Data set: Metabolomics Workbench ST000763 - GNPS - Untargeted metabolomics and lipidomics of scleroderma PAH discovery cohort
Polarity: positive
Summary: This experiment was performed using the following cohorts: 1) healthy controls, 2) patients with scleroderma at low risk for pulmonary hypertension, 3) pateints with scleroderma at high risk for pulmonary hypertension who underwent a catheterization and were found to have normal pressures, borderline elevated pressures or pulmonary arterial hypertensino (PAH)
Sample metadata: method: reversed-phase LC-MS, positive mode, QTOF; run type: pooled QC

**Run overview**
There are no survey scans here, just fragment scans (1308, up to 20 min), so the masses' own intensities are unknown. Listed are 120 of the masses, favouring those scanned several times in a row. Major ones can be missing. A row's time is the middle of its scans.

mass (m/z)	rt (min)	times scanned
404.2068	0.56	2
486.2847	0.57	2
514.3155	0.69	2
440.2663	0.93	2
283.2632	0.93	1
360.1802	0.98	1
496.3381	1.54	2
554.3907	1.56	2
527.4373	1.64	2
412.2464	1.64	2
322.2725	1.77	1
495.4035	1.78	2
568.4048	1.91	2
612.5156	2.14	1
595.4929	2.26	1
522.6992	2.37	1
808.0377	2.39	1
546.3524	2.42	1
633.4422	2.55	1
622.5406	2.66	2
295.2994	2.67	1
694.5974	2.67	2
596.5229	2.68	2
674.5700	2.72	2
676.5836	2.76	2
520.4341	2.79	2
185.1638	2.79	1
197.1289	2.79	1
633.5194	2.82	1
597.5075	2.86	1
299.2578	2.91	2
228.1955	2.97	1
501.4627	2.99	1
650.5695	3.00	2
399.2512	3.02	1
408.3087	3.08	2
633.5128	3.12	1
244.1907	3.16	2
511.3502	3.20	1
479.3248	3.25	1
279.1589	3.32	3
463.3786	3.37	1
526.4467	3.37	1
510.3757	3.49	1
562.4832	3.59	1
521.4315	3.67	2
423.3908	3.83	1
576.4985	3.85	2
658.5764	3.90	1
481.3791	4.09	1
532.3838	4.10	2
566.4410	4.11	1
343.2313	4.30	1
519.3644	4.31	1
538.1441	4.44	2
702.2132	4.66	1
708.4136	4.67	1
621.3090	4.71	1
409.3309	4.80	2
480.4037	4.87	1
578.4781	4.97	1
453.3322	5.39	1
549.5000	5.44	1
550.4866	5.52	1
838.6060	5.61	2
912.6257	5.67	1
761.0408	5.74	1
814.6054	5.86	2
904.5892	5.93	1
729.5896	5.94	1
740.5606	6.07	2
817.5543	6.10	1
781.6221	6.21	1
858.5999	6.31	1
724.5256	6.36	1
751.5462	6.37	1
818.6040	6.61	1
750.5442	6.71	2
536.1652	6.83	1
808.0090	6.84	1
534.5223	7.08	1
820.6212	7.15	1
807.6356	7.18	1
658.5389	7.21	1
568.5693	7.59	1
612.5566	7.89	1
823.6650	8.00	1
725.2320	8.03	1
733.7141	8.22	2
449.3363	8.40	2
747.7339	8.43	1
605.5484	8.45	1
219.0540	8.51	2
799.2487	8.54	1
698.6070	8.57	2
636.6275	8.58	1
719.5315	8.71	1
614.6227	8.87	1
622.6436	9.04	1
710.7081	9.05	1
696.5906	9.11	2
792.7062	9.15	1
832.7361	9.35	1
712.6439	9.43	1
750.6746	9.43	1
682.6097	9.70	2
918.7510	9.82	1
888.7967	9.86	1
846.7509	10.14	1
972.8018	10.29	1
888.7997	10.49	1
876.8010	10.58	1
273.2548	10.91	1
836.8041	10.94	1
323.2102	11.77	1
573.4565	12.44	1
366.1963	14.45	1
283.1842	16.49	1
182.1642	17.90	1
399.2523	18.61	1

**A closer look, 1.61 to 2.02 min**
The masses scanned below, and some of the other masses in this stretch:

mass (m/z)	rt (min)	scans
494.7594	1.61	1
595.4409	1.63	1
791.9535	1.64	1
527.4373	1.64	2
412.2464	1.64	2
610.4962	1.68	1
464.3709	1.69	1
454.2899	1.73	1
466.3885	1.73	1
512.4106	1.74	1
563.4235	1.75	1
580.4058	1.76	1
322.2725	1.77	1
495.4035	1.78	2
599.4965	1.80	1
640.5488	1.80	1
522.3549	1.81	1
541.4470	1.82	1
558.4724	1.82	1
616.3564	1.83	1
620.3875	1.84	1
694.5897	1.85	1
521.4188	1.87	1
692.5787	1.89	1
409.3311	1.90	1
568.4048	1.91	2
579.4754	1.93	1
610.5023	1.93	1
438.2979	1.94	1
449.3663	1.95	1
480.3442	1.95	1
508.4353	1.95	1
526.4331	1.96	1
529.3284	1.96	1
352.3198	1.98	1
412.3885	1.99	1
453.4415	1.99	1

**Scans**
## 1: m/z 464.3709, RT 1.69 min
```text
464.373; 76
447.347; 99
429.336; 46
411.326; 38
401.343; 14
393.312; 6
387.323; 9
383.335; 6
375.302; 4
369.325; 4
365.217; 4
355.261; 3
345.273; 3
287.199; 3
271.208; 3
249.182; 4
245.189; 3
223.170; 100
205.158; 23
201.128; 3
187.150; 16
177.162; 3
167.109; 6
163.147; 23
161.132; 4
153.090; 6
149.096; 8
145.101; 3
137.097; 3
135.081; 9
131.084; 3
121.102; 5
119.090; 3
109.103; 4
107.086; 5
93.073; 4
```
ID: Likely formula C28H46O4 ([M+NH4]+, ion C28H50NO4+). Confidence 0.78.
Annotated peaks:
  107.086: C8H11+
  121.102: C9H13+
  135.081: C9H11O+
  149.096: C10H13O+
  163.147: C12H19+
  205.158: C14H21O+
  223.170: C14H23O2+
  401.343: C27H45O2+
  411.326: C28H43O2+
  429.336: C28H45O3+
  447.347: C28H47O4+
  464.373: C28H50NO4+ (precursor)

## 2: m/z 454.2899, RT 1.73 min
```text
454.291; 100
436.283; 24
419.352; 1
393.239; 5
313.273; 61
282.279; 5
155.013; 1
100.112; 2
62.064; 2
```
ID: [M+H]+ of LPE 16:0, C21H44NO7P (rule-based lipid annotation). The spectrum gives chain length, not branching or attachment site.
Annotated peaks:
  282.279: C18H36NO+
  313.273: C19H37O3+
  393.239: C19H38O6P+
  436.283: C21H43NO6P+
  454.291: C21H45NO7P+ (precursor)

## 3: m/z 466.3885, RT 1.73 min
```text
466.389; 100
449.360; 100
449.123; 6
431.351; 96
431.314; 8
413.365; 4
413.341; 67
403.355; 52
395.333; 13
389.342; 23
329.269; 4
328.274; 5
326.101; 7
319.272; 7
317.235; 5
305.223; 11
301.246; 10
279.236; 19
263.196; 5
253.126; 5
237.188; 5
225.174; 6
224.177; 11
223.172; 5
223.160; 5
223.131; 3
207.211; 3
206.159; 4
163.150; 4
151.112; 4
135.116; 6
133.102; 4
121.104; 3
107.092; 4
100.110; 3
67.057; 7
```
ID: Composition C28H52NO4+; not identified further. This scan alone may not settle the call. Confidence 0.98.
Annotated peaks:
  389.342: C26H45O2+
  395.333: C28H43O+
  413.341: C28H45O2+
  431.351: C28H47O3+
  466.389: C28H52NO4+ (precursor)

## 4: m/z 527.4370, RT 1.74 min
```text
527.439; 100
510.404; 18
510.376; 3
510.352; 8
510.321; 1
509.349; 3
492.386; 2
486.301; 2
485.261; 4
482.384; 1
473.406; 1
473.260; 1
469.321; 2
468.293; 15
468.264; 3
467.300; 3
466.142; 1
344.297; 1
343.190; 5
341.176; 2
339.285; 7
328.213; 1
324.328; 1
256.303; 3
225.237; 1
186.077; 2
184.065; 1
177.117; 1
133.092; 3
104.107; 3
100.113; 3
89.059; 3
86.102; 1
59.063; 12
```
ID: Small ions: 104.107 C5H14NO+, 100.113 C6H14N+, 89.059 C4H9O2+. Often a marker: 104.107 (choline); isomers are possible.

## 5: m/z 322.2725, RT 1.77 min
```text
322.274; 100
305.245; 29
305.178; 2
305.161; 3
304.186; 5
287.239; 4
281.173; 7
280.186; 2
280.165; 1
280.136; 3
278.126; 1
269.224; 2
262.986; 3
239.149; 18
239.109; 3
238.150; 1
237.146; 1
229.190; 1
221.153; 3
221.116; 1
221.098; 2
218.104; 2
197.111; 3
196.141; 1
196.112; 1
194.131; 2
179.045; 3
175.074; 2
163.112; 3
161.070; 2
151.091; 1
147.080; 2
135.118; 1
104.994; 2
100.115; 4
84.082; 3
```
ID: Ion formula probably C20H36NO2+.

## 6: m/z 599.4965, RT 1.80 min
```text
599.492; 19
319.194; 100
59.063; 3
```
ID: Ion formula probably C34H67N2O6+. Another ion of the same compound would help confirm this.

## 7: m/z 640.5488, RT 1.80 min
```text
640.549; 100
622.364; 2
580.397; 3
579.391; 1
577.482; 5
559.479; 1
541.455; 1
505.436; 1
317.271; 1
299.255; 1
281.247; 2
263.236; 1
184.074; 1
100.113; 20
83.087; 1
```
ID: Ranked ion formulas (unconfirmed): C38H74NO6+, score 0.52. Assuming C38H74NO6+: fragments: 577.482 C36H65O5+, 281.247 C18H33O2+.

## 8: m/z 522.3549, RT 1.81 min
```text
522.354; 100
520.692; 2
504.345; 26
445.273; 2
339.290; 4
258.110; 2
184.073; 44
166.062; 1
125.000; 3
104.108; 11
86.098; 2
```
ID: Lipid: LPC 18:1 (C26H52NO7P, [M+H]+).
Annotated peaks:
  104.108: C5H14NO+
  125.000: C2H6O4P+
  184.073: C5H15NO4P+
  339.290: C21H39O3+
  504.345: C26H51NO6P+
  522.354: C26H53NO7P+ (precursor)

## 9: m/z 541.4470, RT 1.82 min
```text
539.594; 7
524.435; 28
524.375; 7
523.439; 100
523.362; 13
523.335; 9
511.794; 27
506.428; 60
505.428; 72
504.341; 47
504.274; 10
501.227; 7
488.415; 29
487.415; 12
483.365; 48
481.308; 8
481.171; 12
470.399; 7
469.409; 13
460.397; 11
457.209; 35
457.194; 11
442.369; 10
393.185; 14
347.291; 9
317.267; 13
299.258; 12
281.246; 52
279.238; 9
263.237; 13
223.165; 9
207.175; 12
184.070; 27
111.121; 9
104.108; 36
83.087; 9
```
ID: Ion formula probably C32H61O6+. This scan alone may not settle the call.

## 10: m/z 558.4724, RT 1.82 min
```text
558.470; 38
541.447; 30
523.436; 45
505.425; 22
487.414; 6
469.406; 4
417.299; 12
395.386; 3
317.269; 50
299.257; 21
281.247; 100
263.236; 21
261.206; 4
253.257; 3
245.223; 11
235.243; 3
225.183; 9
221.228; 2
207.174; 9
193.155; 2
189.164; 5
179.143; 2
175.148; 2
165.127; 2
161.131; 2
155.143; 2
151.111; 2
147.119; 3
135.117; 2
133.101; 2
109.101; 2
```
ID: Ion formula probably C32H64NO6+. Confidence 0.89.
Annotated peaks:
  189.164: C14H21+
  207.174: C14H23O+
  261.206: C14H29O4+
  263.236: C18H31O+
  281.247: C18H33O2+
  299.257: C18H35O3+
  317.269: C18H37O4+
  469.406: C32H53O2+
  487.414: C32H55O3+
  505.425: C32H57O4+
  523.436: C32H59O5+
  541.447: C32H61O6+
  558.470: C32H64NO6+ (precursor)

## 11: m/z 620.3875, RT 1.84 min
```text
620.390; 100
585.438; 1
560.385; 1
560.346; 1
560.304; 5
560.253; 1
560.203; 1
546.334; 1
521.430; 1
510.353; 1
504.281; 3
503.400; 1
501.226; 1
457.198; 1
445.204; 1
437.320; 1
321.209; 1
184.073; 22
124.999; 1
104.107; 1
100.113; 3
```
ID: Ion formula probably C31H59NO9P+. This scan alone may not settle the call. Confidence 0.67.
Annotated peaks:
  100.113: C6H14N+
  104.107: C5H14NO+
  184.073: C5H15NO4P+
  620.390: C31H59NO9P+ (precursor)

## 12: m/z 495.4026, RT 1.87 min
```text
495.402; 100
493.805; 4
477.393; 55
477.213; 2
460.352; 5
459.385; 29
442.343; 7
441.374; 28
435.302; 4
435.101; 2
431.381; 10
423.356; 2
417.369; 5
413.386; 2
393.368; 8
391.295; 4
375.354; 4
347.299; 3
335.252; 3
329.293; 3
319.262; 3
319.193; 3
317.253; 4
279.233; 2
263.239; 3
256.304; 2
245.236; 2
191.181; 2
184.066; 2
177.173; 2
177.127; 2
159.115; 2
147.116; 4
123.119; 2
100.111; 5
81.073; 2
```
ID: Composition C30H55O5+; not identified further. This scan alone may not settle the call. Confidence 0.91.
Annotated peaks:
  263.239: C18H31O+
  441.374: C30H49O2+
  459.385: C30H51O3+
  477.393: C30H53O4+
  495.402: C30H55O5+ (precursor)

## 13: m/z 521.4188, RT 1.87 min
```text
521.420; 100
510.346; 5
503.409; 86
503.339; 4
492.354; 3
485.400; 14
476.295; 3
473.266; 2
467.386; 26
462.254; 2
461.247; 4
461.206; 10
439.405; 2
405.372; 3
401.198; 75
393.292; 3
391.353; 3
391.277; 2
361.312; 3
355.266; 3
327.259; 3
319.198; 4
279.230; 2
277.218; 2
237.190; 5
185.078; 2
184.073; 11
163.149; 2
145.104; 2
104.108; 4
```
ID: Ion formula probably C32H57O5+. Confidence 0.60.
Structure candidates for C32H56O5 [M+H]+, most likely first:
  CCCCCCCCOC(=O)CCC(C)C1CCC2C3C(O)CC4CC(O)CCC4(C)C3CC(O)C12C, p=38%
  CC(C)CCCCCOC(=O)CCC(C)C1CCC2C3C(O)CC4CC(O)CCC4(C)C3CC(O)C12C, p=4%
  not listed, p=58%
Annotated peaks:
  467.386: C32H51O2+
  485.400: C32H53O3+
  503.409: C32H55O4+
  521.420: C32H57O5+ (precursor)

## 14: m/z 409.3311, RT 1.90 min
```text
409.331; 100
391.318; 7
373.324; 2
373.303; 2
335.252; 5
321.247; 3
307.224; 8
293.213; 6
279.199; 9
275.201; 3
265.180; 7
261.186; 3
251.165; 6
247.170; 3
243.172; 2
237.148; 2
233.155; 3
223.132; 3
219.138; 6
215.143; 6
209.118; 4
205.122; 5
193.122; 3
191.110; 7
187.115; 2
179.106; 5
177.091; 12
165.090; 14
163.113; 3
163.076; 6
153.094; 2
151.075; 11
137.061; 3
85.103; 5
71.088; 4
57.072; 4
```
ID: Ion formula probably C25H45O4+. This scan alone may not settle the call. Confidence 0.72.
Annotated peaks:
  151.075: C9H11O2+
  163.076: C10H11O2+
  165.090: C10H13O2+
  177.091: C11H13O2+
  179.106: C11H15O2+
  193.122: C12H17O2+
  205.122: C13H17O2+
  209.118: C12H17O3+
  215.143: C15H19O+
  219.138: C14H19O2+
  223.132: C13H19O3+
  237.148: C14H21O3+
  251.165: C15H23O3+
  265.180: C16H25O3+
  293.213: C18H29O3+
  409.331: C25H45O4+ (precursor)

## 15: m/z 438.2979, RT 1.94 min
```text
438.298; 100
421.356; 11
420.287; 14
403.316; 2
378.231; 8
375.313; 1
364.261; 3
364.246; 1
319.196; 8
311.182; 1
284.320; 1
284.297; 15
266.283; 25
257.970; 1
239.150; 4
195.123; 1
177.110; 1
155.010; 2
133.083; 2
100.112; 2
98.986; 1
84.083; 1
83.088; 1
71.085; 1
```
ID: Composition C21H45NO6P+; not identified further. This scan alone may not settle the call.

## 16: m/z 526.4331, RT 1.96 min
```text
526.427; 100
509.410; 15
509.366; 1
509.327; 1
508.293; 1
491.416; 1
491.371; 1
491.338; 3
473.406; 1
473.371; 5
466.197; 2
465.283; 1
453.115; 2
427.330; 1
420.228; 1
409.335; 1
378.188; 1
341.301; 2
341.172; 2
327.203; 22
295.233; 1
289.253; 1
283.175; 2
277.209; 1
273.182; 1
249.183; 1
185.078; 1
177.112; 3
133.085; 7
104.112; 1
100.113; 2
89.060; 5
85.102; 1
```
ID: Precursor loses NH3 to 509.410. Small ions: 100.113 C6H14N+, 89.060 C4H9O2+. Often a marker: 89.060 (polyethylene glycol unit); isomers are possible.

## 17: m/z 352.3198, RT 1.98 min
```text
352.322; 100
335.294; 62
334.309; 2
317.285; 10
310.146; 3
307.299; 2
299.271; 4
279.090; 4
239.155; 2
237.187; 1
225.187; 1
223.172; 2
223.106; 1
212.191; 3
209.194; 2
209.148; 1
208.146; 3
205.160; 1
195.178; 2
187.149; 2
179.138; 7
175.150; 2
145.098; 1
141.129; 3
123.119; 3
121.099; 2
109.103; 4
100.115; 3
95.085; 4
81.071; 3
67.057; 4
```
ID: Composition C22H42NO2+; not identified further. Confidence 0.94.
Annotated peaks:
  81.071: C6H9+
  95.085: C7H11+
  317.285: C22H37O+
  335.294: C22H39O2+
  352.322: C22H42NO2+ (precursor)

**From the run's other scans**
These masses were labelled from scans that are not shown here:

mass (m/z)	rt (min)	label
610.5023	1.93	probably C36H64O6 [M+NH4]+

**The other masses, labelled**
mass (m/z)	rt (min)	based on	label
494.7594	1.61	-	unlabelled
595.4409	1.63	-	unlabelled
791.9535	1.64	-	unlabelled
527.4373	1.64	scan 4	unlabelled
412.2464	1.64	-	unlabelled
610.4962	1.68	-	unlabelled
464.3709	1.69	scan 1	probably C28H46O4 [M+NH4]+
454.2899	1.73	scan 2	LPE 16:0, C21H44NO7P [M+H]+
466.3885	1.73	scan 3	probably C28H52NO4+
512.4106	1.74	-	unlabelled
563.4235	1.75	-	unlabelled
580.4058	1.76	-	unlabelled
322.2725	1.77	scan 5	tentatively C20H36NO2+
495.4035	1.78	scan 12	probably C30H55O5+
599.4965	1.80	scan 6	tentatively C34H67N2O6+
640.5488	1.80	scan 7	unlabelled
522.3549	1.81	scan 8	LPC 18:1, C26H52NO7P [M+H]+
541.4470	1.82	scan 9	tentatively C32H61O6+
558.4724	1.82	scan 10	tentatively C32H64NO6+
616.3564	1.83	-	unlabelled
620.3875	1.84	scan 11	tentatively C31H59NO9P+
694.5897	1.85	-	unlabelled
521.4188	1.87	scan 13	tentatively C32H57O5+
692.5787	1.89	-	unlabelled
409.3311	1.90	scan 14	tentatively C25H45O4+
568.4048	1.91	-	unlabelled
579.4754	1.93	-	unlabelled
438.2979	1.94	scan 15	probably C21H45NO6P+
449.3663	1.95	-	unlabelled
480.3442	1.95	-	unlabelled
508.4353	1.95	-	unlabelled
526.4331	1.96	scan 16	unlabelled
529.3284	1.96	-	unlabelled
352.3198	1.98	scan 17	C22H42NO2+
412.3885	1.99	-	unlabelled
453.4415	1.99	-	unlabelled